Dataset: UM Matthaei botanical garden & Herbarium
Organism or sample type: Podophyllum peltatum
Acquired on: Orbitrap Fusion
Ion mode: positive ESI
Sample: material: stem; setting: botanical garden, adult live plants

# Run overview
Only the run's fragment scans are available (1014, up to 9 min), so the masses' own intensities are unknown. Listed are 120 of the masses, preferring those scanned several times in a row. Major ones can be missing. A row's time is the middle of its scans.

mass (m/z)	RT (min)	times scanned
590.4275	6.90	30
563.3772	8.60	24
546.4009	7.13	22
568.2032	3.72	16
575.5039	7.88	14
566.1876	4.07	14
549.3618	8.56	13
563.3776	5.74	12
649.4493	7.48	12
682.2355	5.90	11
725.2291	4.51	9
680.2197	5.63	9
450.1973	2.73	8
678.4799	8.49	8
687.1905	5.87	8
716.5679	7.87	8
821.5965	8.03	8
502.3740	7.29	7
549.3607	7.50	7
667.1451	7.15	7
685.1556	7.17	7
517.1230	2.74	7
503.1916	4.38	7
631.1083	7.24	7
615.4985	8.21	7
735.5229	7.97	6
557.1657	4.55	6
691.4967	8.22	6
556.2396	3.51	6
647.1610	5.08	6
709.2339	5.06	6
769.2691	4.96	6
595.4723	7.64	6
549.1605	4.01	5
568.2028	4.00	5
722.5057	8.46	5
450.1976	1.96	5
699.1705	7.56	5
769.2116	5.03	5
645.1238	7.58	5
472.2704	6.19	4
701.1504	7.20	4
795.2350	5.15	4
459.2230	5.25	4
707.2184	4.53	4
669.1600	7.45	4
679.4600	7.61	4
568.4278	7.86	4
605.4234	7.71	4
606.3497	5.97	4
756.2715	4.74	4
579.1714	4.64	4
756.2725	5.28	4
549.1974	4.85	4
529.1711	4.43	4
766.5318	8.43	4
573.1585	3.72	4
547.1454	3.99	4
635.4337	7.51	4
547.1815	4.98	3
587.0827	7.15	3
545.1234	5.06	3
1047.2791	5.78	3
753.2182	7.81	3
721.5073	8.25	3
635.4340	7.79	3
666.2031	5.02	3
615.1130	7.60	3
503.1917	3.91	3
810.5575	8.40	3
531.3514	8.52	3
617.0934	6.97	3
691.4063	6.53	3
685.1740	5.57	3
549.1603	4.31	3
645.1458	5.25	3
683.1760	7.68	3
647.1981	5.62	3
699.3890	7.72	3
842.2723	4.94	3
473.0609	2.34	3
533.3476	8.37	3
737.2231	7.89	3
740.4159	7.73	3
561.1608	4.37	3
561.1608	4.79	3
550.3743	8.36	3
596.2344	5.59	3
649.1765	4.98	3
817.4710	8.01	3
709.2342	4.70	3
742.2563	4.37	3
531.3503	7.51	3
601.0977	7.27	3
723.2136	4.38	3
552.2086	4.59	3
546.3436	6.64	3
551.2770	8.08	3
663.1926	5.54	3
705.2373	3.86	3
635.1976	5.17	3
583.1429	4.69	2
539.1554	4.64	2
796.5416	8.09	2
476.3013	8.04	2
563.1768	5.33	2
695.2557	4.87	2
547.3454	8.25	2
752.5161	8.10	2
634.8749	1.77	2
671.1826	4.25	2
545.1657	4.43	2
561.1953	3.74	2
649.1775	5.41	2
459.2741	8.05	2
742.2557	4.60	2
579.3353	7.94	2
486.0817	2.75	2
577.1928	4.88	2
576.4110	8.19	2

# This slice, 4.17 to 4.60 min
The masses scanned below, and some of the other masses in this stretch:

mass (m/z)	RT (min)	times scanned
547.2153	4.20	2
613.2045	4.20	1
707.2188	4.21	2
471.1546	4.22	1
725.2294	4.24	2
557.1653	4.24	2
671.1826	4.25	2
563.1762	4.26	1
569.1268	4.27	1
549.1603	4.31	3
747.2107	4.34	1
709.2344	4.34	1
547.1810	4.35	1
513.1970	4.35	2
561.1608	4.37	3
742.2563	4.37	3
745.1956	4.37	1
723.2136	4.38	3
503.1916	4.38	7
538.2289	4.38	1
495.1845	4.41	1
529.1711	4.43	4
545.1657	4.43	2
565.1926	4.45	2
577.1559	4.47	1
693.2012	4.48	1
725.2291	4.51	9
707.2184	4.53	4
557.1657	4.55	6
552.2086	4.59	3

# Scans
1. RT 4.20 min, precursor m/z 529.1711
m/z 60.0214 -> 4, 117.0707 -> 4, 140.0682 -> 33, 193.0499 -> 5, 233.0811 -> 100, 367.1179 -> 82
Ion formula probably C27H29O11+.
Peak assignments:
- 117.0707: C9H9+
- 193.0499: C10H9O4+
- 233.0811: C13H13O4+
- 367.1179: C21H19O6+

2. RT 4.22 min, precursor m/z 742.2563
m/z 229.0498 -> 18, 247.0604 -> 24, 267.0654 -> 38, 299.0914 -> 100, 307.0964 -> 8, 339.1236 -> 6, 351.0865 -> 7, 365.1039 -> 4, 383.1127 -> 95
[M+NH4]+ of C33H40O18; a weak lead is sinolignan B, COc1cc(C2c3cc4c(cc3C(OC3OC(COC5OC(CO)C(O)C(O)C5O)C(O)C(O)C3O)C3COC(=O)C23)OCO4)cc(OC)c1O or something close to it.
Peak assignments:
- 229.0498: C13H9O4+
- 247.0604: C13H11O5+
- 267.0654: C16H11O4+
- 299.0914: C17H15O5+
- 307.0964: C19H15O4+
- 339.1236: C20H19O5+
- 351.0865: C20H15O6+
- 365.1039: C21H17O6+
- 383.1127: C21H19O7+
Ranked candidates for C33H40O18 [M+NH4]+:
- sinolignan B, COc1cc(C2c3cc4c(cc3C(OC3OC(COC5OC(CO)C(O)C(O)C5O)C(O)C(O)C3O)C3COC(=O)C23)OCO4)cc(OC)c1O, p=35%
- not listed, p=65%

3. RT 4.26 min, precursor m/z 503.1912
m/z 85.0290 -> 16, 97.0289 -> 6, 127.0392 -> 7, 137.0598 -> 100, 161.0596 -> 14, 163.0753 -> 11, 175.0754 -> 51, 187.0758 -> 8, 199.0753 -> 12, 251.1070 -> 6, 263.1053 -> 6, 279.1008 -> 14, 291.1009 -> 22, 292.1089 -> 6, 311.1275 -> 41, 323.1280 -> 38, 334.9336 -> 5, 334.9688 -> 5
Ion formula C26H31O10+; adduct and structure open.
Peak assignments:
- 85.0290: C4H5O2+
- 97.0289: C5H5O2+
- 127.0392: C6H7O3+
- 137.0598: C8H9O2+
- 161.0596: C10H9O2+
- 163.0753: C10H11O2+
- 175.0754: C11H11O2+
- 187.0758: C12H11O2+
- 199.0753: C13H11O2+
- 251.1070: C17H15O2+
- 279.1008: C18H15O3+
- 291.1009: C19H15O3+
- 311.1275: C19H19O4+
- 323.1280: C20H19O4+

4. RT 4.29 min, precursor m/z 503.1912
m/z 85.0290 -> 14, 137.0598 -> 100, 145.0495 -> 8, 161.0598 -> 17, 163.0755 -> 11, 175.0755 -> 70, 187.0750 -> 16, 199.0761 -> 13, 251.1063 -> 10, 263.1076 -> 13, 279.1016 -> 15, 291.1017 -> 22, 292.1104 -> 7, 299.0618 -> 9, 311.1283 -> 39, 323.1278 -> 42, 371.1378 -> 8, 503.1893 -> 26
Ion formula C26H31O10+; adduct and structure open.
Peak assignments:
- 85.0290: C4H5O2+
- 137.0598: C8H9O2+
- 145.0495: C6H9O4+
- 161.0598: C10H9O2+
- 163.0755: C10H11O2+
- 175.0755: C11H11O2+
- 187.0750: C12H11O2+
- 199.0761: C13H11O2+
- 251.1063: C17H15O2+
- 263.1076: C18H15O2+
- 279.1016: C18H15O3+
- 291.1017: C19H15O3+
- 311.1283: C19H19O4+
- 323.1278: C20H19O4+
- 503.1893: C26H31O10+ precursor

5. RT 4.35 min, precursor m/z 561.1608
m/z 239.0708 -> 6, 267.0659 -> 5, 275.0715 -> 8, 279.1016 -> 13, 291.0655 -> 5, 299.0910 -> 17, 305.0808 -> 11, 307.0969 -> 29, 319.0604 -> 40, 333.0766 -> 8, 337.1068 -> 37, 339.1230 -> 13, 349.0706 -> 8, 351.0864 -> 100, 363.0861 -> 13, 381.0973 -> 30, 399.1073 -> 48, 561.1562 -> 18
Ion formula C27H29O13+; adduct and structure open.
Peak assignments:
- 239.0708: C15H11O3+
- 267.0659: C16H11O4+
- 275.0715: C18H11O3+
- 279.1016: C18H15O3+
- 291.0655: C18H11O4+
- 299.0910: C17H15O5+
- 305.0808: C19H13O4+
- 307.0969: C19H15O4+
- 319.0604: C19H11O5+
- 333.0766: C20H13O5+
- 337.1068: C20H17O5+
- 339.1230: C20H19O5+
- 349.0706: C20H13O6+
- 351.0864: C20H15O6+
- 363.0861: C21H15O6+
- 381.0973: C21H17O7+
- 399.1073: C21H19O8+
- 561.1562: C27H29O13+ precursor

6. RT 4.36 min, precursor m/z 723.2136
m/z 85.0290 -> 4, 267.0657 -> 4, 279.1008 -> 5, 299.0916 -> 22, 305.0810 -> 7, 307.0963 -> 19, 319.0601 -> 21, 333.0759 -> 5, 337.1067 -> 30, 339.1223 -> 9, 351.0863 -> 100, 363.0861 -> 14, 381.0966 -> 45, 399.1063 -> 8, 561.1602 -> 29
Ion C33H39O18+, likely [M+H]+ of C33H38O18; structure open.
Peak assignments:
- 85.0290: C4H5O2+
- 267.0657: C16H11O4+
- 279.1008: C18H15O3+
- 299.0916: C17H15O5+
- 305.0810: C19H13O4+
- 307.0963: C19H15O4+
- 319.0601: C19H11O5+
- 333.0759: C20H13O5+
- 337.1067: C20H17O5+
- 339.1223: C20H19O5+
- 351.0863: C20H15O6+
- 363.0861: C21H15O6+
- 381.0966: C21H17O7+
- 399.1063: C21H19O8+
- 561.1602: C27H29O13+

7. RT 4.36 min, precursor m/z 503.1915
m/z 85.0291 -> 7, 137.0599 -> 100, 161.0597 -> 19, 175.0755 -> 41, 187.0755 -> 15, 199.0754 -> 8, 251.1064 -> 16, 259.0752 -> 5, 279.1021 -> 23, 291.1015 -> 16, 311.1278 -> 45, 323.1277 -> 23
Ion formula C26H31O10+; adduct and structure open.
Peak assignments:
- 85.0291: C4H5O2+
- 137.0599: C8H9O2+
- 161.0597: C10H9O2+
- 175.0755: C11H11O2+
- 187.0755: C12H11O2+
- 199.0754: C13H11O2+
- 251.1064: C17H15O2+
- 259.0752: C18H11O2+
- 279.1021: C18H15O3+
- 291.1015: C19H15O3+
- 311.1278: C19H19O4+
- 323.1277: C20H19O4+

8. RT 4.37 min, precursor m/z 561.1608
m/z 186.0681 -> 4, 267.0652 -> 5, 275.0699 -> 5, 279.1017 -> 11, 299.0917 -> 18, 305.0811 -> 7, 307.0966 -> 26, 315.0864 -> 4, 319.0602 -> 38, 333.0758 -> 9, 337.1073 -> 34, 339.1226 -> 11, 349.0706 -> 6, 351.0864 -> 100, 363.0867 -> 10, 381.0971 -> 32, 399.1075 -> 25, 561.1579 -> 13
Ion formula C27H29O13+; adduct and structure open.
Peak assignments:
- 267.0652: C16H11O4+
- 275.0699: C18H11O3+
- 279.1017: C18H15O3+
- 299.0917: C17H15O5+
- 305.0811: C19H13O4+
- 307.0966: C19H15O4+
- 315.0864: C17H15O6+
- 319.0602: C19H11O5+
- 333.0758: C20H13O5+
- 337.1073: C20H17O5+
- 339.1226: C20H19O5+
- 349.0706: C20H13O6+
- 351.0864: C20H15O6+
- 363.0867: C21H15O6+
- 381.0971: C21H17O7+
- 399.1075: C21H19O8+
- 561.1579: C27H29O13+ precursor

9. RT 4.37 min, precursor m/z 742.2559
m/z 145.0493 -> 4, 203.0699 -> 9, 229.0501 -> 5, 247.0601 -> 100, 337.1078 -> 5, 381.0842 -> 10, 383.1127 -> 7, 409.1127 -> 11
Ion C33H44NO18+, likely [M+NH4]+ of C33H40O18; structure open. Likely class: Lignan glycosides.
Peak assignments:
- 145.0493: C6H9O4+
- 203.0699: C12H11O3+
- 229.0501: C13H9O4+
- 247.0601: C13H11O5+
- 337.1078: C20H17O5+
- 381.0842: C20H15NO7+•
- 383.1127: C21H19O7+
- 409.1127: C19H21O10+
Ranked candidates for C33H40O18 [M+NH4]+:
- COc1cc(C2c3cc4c(c(OC5OC(CO)C(O)C(O)C5O)c3CC3COC(=O)C32)OCO4)cc(OC)c1OC1OC(CO)C(O)C(O)C1O (in silico), p=6%
- COc1cc(C2c3cc4c(c(OC5OC(COC6OC(CO)C(O)C(O)C6O)C(O)C(O)C5O)c3CC3COC(=O)C32)OCO4)cc(OC)c1O (in silico), p=5%
- not listed, p=89%

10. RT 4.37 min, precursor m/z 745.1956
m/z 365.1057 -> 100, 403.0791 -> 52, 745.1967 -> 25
Elutes with scan 6, and the two masses fit one molecule, C33H38O18, as [M+H]+ there and [M+Na]+ here. That would make the ion C33H38NaO18+.
Peak assignments:
- 365.1057: C12H22NaO11+
- 403.0791: C21H16NaO7+
- 745.1967: C33H38NaO18+ precursor

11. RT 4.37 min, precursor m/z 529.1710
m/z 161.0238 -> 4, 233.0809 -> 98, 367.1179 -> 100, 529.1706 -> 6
Ion formula probably C27H29O11+.
Peak assignments:
- 161.0238: C9H5O3+
- 233.0809: C13H13O4+
- 367.1179: C21H19O6+
- 529.1706: C27H29O11+ precursor

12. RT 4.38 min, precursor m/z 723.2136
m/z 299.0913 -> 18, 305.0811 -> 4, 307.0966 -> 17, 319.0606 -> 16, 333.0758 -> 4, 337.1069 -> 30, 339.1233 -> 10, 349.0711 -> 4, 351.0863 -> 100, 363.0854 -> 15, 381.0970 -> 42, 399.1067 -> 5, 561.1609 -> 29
Ion C33H39O18+, likely [M+H]+ of C33H38O18; structure open.
Peak assignments:
- 299.0913: C17H15O5+
- 305.0811: C19H13O4+
- 307.0966: C19H15O4+
- 319.0606: C19H11O5+
- 333.0758: C20H13O5+
- 337.1069: C20H17O5+
- 339.1233: C20H19O5+
- 349.0711: C20H13O6+
- 351.0863: C20H15O6+
- 363.0854: C21H15O6+
- 381.0970: C21H17O7+
- 399.1067: C21H19O8+
- 561.1609: C27H29O13+

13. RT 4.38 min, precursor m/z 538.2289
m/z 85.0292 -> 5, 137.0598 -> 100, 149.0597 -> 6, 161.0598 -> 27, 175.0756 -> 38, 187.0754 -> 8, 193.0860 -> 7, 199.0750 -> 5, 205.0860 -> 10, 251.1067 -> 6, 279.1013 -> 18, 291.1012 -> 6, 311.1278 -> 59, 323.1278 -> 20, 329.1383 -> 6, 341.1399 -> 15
Tentative: Dehydrodiconiferyl alcohol 4-O-beta-D-glucopyranoside (C26H32O11, [M+NH4]+), C(=Cc1cc(OC)c2c(c1)C(CO)C(c1ccc(OC3OC(CO)C(O)C(O)C3O)c(OC)c1)O2)CO, or a close isomer. Belongs to 2-arylbenzofuran flavonoids.
Peak assignments:
- 85.0292: C4H5O2+
- 137.0598: C8H9O2+
- 149.0597: C9H9O2+
- 161.0598: C10H9O2+
- 175.0756: C11H11O2+
- 187.0754: C12H11O2+
- 193.0860: C11H13O3+
- 199.0750: C13H11O2+
- 205.0860: C12H13O3+
- 251.1067: C17H15O2+
- 279.1013: C18H15O3+
- 291.1012: C19H15O3+
- 311.1278: C19H19O4+
- 329.1383: C19H21O5+
- 341.1399: C20H21O5+

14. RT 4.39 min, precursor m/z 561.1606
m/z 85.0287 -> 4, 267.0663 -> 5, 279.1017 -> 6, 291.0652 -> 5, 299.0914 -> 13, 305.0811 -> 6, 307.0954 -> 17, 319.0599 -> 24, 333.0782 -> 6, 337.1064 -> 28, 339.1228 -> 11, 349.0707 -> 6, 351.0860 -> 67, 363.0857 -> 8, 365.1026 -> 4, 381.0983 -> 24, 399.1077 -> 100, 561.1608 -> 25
Ion formula C27H29O13+; adduct and structure open.
Peak assignments:
- 85.0287: C4H5O2+
- 267.0663: C16H11O4+
- 279.1017: C18H15O3+
- 291.0652: C18H11O4+
- 299.0914: C17H15O5+
- 305.0811: C19H13O4+
- 307.0954: C19H15O4+
- 319.0599: C19H11O5+
- 337.1064: C20H17O5+
- 339.1228: C20H19O5+
- 349.0707: C20H13O6+
- 351.0860: C20H15O6+
- 363.0857: C21H15O6+
- 365.1026: C21H17O6+
- 381.0983: C21H17O7+
- 399.1077: C21H19O8+
- 561.1608: C27H29O13+ precursor

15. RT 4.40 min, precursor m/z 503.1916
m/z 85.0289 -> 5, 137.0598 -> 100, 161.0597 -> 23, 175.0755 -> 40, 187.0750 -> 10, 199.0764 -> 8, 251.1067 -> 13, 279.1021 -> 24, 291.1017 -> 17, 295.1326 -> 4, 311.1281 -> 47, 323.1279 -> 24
Appears at about the same time as scan 13, and together they fit one molecule, C26H32O11, as [M+NH4]+ there and [M+H-H2O]+ here. The ion is then C26H31O10+.
Peak assignments:
- 85.0289: C4H5O2+
- 137.0598: C8H9O2+
- 161.0597: C10H9O2+
- 175.0755: C11H11O2+
- 187.0750: C12H11O2+
- 199.0764: C13H11O2+
- 251.1067: C17H15O2+
- 279.1021: C18H15O3+
- 291.1017: C19H15O3+
- 295.1326: C19H19O3+
- 311.1281: C19H19O4+
- 323.1279: C20H19O4+

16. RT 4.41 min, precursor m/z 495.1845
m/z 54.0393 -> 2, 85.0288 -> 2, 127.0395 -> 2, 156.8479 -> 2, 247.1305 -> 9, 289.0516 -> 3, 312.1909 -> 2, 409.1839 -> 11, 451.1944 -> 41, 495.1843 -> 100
Ion C22H32NaO11+, likely [M+Na]+ of C22H32O11; structure open.
Peak assignments:
- 85.0288: C4H5O2+
- 127.0395: C6H7O3+
- 247.1305: C13H20NaO3+
- 409.1839: C19H30NaO8+ (loss of C3H2O3)
- 451.1944: C21H32NaO9+ (loss of CO2)
- 495.1843: C22H32NaO11+ precursor

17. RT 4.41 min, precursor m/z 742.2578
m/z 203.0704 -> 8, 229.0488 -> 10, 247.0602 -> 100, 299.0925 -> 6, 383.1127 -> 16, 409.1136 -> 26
Ion C33H44NO18+, likely [M+NH4]+ of C33H40O18; structure open. Likely class: Lignan glycosides.
Peak assignments:
- 203.0704: C12H11O3+
- 229.0488: C13H9O4+
- 247.0602: C13H11O5+
- 299.0925: C17H15O5+
- 383.1127: C21H19O7+
- 409.1136: C19H21O10+
Ranked candidates for C33H40O18 [M+NH4]+:
- COc1cc(C2c3cc4c(c(OC5OC(CO)C(O)C(O)C5O)c3CC3COC(=O)C32)OCO4)cc(OC)c1OC1OC(CO)C(O)C(O)C1O (in silico), p=6%
- COc1cc(C2c3cc4c(c(OC5OC(COC6OC(CO)C(O)C(O)C6O)C(O)C(O)C5O)c3CC3COC(=O)C32)OCO4)cc(OC)c1O (in silico), p=5%
- not listed, p=89%

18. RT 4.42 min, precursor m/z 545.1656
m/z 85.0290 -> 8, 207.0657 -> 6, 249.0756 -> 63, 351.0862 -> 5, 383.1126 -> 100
Ion formula C27H29O12+; adduct and structure open.
Peak assignments:
- 85.0290: C4H5O2+
- 207.0657: C11H11O4+
- 249.0756: C13H13O5+
- 351.0862: C20H15O6+
- 383.1126: C21H19O7+

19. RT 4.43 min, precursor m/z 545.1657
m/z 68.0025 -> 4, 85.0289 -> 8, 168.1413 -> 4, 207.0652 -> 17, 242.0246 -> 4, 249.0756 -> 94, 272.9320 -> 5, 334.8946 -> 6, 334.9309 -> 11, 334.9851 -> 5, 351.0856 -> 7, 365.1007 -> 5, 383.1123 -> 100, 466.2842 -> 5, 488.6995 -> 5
Ion formula C27H29O12+; adduct and structure open.
Peak assignments:
- 85.0289: C4H5O2+
- 207.0652: C11H11O4+
- 249.0756: C13H13O5+
- 351.0856: C20H15O6+
- 365.1007: C21H17O6+
- 383.1123: C21H19O7+

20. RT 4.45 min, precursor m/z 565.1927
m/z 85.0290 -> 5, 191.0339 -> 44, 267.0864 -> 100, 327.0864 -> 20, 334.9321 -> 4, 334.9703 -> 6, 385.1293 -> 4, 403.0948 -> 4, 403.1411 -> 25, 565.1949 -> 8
Ion C27H33O13+, likely [M+H]+ of C27H32O13; structure open. A better scan would help confirm this.
Peak assignments:
- 85.0290: C4H5O2+
- 191.0339: C10H7O4+
- 267.0864: C13H15O6+
- 327.0864: C18H15O6+
- 385.1293: C21H21O7+
- 403.1411: C21H23O8+
- 565.1949: C27H33O13+ precursor

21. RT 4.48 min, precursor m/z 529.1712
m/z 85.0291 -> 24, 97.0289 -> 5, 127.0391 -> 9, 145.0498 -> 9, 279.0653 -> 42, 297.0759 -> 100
Ion formula probably C25H30NaO11+. This ion alone may not settle the call.
Peak assignments:
- 85.0291: C4H5O2+
- 97.0289: C5H5O2+
- 127.0391: C6H7O3+
- 145.0498: C6H9O4+
- 279.0653: C17H11O4+
- 297.0759: C17H13O5+

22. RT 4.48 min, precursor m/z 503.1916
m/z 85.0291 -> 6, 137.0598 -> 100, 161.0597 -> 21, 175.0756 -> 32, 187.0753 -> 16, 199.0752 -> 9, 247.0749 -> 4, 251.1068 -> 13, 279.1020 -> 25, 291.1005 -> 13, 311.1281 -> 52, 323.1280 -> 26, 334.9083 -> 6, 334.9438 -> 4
Elutes with scan 13, and the two masses fit one molecule, C26H32O11, as [M+NH4]+ there and [M+H-H2O]+ here. That would make the ion C26H31O10+.
Peak assignments:
- 85.0291: C4H5O2+
- 137.0598: C8H9O2+
- 161.0597: C10H9O2+
- 175.0756: C11H11O2+
- 187.0753: C12H11O2+
- 199.0752: C13H11O2+
- 247.0749: C17H11O2+
- 251.1068: C17H15O2+
- 279.1020: C18H15O3+
- 291.1005: C19H15O3+
- 311.1281: C19H19O4+
- 323.1280: C20H19O4+

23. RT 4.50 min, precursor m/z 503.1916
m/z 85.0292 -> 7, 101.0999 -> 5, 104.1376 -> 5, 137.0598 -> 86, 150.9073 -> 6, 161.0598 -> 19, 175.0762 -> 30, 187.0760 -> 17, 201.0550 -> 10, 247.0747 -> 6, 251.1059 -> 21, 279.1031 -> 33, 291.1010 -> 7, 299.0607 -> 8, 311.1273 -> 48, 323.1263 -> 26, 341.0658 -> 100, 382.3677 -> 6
Comes out with scan 13, and together they fit one molecule, C26H32O11, as [M+NH4]+ there and [M+H-H2O]+ here. Likely Dehydrodiconiferyl alcohol 4-O-beta-D-glucopyranoside, COc1cc(C2Oc3c(OC)cc(C=CCO)cc3C2CO)ccc1OC1OC(CO)C(O)C(O)C1O or a close isomer (C26H32O11, [M+H-H2O]+).
Peak assignments:
- 85.0292: C4H5O2+
- 137.0598: C8H9O2+
- 161.0598: C10H9O2+
- 175.0762: C11H11O2+
- 187.0760: C12H11O2+
- 201.0550: C12H9O3+
- 247.0747: C17H11O2+
- 251.1059: C17H15O2+
- 279.1031: C18H15O3+
- 291.1010: C19H15O3+
- 311.1273: C19H19O4+
- 341.0658: C18H13O7+
Ranked candidates for C26H32O11 [M+H-H2O]+:
- Dehydrodiconiferyl alcohol 4-O-beta-D-glucopyranoside, COc1cc(C2Oc3c(OC)cc(C=CCO)cc3C2CO)ccc1OC1OC(CO)C(O)C(O)C1O, p=17%
- not listed, p=83%

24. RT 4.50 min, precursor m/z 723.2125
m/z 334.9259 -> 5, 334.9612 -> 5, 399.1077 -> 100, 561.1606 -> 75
Ion formula probably C33H39O18+.
Peak assignments:
- 399.1077: C21H19O8+
- 561.1606: C27H29O13+

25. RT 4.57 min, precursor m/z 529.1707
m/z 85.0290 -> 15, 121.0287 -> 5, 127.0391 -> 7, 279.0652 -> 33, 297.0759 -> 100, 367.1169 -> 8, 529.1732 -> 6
Candidate ion formulas, none certain: C27H29O11+ 0.87. Top candidate: [M+H]+ of C27H28O11. Assuming C27H29O11+: assigned ions: 367.1169 C21H19O6+, 297.0759 C17H13O5+, 279.0652 C17H11O4+, 127.0391 C6H7O3+, 121.0287 C7H5O2+, 85.0290 C4H5O2+. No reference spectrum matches.

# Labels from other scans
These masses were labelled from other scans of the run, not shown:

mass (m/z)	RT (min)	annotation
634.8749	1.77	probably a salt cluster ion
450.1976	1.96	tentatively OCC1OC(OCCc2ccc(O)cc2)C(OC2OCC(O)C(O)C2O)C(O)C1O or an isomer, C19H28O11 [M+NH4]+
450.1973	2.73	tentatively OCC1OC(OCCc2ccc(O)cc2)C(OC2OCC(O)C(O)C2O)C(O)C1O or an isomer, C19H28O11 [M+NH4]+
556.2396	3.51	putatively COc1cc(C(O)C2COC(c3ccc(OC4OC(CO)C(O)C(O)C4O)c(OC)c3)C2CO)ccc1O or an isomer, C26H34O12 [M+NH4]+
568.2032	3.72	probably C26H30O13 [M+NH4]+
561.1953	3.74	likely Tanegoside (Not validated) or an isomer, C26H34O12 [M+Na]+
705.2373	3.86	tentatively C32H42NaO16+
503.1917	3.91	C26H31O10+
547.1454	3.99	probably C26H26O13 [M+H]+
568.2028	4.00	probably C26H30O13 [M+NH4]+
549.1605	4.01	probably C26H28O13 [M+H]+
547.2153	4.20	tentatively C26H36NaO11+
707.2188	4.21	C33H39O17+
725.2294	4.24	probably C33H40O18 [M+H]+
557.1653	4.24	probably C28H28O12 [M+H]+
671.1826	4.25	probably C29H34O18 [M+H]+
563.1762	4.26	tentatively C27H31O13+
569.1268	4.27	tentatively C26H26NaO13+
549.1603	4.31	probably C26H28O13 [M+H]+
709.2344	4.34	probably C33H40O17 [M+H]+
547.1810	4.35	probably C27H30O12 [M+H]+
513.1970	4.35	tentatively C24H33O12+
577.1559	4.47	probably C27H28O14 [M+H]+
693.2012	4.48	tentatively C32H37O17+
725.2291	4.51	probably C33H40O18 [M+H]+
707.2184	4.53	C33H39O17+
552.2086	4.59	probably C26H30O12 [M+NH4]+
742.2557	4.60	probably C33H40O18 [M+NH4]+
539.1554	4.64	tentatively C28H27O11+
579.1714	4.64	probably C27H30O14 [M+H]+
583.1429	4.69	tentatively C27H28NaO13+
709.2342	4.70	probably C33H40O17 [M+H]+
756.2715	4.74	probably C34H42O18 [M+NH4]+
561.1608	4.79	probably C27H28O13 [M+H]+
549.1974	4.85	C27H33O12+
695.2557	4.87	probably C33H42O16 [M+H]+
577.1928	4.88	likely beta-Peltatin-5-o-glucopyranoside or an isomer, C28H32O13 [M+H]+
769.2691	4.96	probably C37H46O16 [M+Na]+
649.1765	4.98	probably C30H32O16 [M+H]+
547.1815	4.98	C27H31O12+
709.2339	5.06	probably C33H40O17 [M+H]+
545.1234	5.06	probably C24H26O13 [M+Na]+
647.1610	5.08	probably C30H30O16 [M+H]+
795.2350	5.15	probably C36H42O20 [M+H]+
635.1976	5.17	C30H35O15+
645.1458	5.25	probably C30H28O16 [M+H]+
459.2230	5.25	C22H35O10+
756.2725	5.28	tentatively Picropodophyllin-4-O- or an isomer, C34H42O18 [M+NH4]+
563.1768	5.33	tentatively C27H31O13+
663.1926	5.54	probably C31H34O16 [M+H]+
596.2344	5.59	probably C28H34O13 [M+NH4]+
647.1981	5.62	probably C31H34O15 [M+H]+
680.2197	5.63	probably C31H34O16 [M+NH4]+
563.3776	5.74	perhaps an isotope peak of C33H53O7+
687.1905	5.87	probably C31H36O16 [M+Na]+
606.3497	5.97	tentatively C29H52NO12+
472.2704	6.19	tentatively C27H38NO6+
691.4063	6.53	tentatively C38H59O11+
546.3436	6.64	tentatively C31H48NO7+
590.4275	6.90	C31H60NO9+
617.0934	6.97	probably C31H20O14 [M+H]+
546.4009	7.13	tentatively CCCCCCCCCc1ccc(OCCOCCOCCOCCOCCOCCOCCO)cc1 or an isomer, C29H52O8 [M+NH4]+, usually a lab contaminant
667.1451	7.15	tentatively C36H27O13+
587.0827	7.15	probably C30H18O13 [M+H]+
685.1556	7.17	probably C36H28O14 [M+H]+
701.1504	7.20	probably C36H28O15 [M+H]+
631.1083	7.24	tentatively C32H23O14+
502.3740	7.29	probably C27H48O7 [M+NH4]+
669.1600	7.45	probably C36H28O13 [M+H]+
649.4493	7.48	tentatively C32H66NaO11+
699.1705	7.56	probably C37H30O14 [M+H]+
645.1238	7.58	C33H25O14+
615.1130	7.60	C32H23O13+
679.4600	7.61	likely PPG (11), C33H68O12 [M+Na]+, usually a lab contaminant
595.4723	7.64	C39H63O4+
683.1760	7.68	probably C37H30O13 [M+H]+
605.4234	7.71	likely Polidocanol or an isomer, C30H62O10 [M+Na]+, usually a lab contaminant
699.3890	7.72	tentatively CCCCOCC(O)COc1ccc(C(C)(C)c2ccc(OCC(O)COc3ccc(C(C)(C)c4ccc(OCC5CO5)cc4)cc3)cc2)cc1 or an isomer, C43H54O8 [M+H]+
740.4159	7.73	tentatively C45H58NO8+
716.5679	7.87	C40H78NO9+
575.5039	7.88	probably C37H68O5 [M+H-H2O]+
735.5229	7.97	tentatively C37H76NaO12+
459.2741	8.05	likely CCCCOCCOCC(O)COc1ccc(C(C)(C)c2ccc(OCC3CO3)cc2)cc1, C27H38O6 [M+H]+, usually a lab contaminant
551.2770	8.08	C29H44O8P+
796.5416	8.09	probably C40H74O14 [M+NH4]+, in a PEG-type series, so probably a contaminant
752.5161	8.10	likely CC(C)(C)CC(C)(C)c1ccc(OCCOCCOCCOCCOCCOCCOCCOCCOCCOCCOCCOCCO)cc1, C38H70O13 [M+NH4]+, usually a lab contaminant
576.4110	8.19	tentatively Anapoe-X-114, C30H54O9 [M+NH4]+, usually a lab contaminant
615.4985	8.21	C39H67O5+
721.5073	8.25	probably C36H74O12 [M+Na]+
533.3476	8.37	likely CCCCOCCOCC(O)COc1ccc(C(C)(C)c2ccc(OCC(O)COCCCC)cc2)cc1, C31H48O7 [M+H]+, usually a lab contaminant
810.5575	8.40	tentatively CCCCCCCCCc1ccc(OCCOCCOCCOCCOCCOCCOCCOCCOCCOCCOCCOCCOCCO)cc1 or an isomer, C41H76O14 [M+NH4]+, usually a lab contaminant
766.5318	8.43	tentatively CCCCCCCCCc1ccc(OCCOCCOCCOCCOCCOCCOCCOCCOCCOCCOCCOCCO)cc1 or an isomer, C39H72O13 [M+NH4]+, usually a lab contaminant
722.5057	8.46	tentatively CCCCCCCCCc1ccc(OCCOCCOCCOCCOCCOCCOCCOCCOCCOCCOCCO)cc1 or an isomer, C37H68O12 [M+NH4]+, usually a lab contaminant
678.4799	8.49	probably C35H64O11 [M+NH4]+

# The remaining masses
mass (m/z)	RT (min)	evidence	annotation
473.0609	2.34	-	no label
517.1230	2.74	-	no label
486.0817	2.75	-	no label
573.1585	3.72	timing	probably [M+Na]+ of the molecule that gives 568.2032 (C26H30O13)
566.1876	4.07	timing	probably [M+NH4]+ of the molecule that gives 549.1605 (C26H28O13)
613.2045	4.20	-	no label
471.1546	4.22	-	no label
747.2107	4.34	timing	probably [M+Na]+ of the molecule that gives 742.2563 (tentatively sinolignan B or an isomer)
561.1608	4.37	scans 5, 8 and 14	C27H29O13+
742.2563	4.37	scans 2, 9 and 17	tentatively sinolignan B or an isomer, C33H40O18 [M+NH4]+
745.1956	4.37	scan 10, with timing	probably [M+Na]+ of the molecule that gives 723.2136 (C33H38O18)
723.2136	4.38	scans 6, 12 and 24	probably C33H38O18 [M+H]+
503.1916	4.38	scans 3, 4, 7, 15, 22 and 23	likely Dehydrodiconiferyl alcohol 4-O-beta-D-glucopyranoside or an isomer, C26H32O11 [M+H-H2O]+
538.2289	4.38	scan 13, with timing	probably [M+NH4]+ of the molecule that gives 503.1916 (C26H32O11)
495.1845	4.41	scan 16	probably C22H32O11 [M+Na]+
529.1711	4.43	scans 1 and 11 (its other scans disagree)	tentatively C27H29O11+
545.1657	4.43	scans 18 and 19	C27H29O12+
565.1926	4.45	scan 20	probably C27H32O13 [M+H]+
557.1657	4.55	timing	probably [M+Na]+ of the molecule that gives 552.2086 (C26H30O12)
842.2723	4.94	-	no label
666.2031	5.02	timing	probably [M+NH4]+ of the molecule that gives 649.1765 (C30H32O16)
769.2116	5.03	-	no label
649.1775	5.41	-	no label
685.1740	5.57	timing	probably [M+Na]+ of the molecule that gives 663.1926 (C31H34O16)
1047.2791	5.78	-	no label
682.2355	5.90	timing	probably [M+NH4]+ of the molecule that gives 687.1905 (C31H36O16)
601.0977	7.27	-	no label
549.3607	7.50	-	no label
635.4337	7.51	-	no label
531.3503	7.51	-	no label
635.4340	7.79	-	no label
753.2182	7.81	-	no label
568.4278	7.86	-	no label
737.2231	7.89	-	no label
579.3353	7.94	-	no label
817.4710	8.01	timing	probably [M+K]+ of the molecule that gives 796.5416 (C40H74O14), in a PEG-type series, so probably a contaminant
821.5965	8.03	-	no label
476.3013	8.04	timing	probably [M+NH4]+ of the molecule that gives 459.2741 (C27H38O6), usually a lab contaminant
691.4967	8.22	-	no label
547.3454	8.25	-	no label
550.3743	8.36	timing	probably [M+NH4]+ of the molecule that gives 533.3476 (C31H48O7), usually a lab contaminant
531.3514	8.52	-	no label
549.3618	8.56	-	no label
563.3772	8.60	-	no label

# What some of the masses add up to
- At 3.72 min, 2 masses probably come from one molecule, C26H30O13: 568.2032 [M+NH4]+ and 573.1585 [M+Na]+.
- At 4.01 min, 2 masses probably come from one molecule, C26H28O13: 549.1605 [M+H]+ and 566.1876 [M+NH4]+.
- At 4.37 min, 2 masses probably come from one molecule, tentatively sinolignan B or an isomer (C33H40O18): 742.2563 [M+NH4]+ and 747.2107 [M+Na]+.
- At 4.38 min, 2 masses probably come from one molecule, C33H38O18: 723.2136 [M+H]+ and 745.1956 [M+Na]+.
- At 4.38 min, 2 masses probably come from one molecule, likely Dehydrodiconiferyl alcohol 4-O-beta-D-glucopyranoside or an isomer (C26H32O11): 503.1916 [M+H-H2O]+ and 538.2289 [M+NH4]+.
- At 4.59 min, 2 masses probably come from one molecule, C26H30O12: 552.2086 [M+NH4]+ and 557.1657 [M+Na]+.
- At 4.98 min, 2 masses probably come from one molecule, C30H32O16: 649.1765 [M+H]+ and 666.2031 [M+NH4]+.
- At 5.54 min, 2 masses probably come from one molecule, C31H34O16: 663.1926 [M+H]+ and 685.1740 [M+Na]+.
- At 5.87 min, 2 masses probably come from one molecule, C31H36O16: 687.1905 [M+Na]+ and 682.2355 [M+NH4]+.
- At 8.05 min, 2 masses probably come from one molecule, likely CCCCOCCOCC(O)COc1ccc(C(C)(C)c2ccc(OCC3CO3)cc2)cc1 (C27H38O6), usually a lab contaminant: 459.2741 [M+H]+ and 476.3013 [M+NH4]+.
- At 8.09 min, 2 masses probably come from one molecule, C40H74O14, in a PEG-type series, so probably a contaminant: 796.5416 [M+NH4]+ and 817.4710 [M+K]+.
- At 8.37 min, 2 masses probably come from one molecule, likely CCCCOCCOCC(O)COc1ccc(C(C)(C)c2ccc(OCC(O)COCCCC)cc2)cc1 (C31H48O7), usually a lab contaminant: 533.3476 [M+H]+ and 550.3743 [M+NH4]+.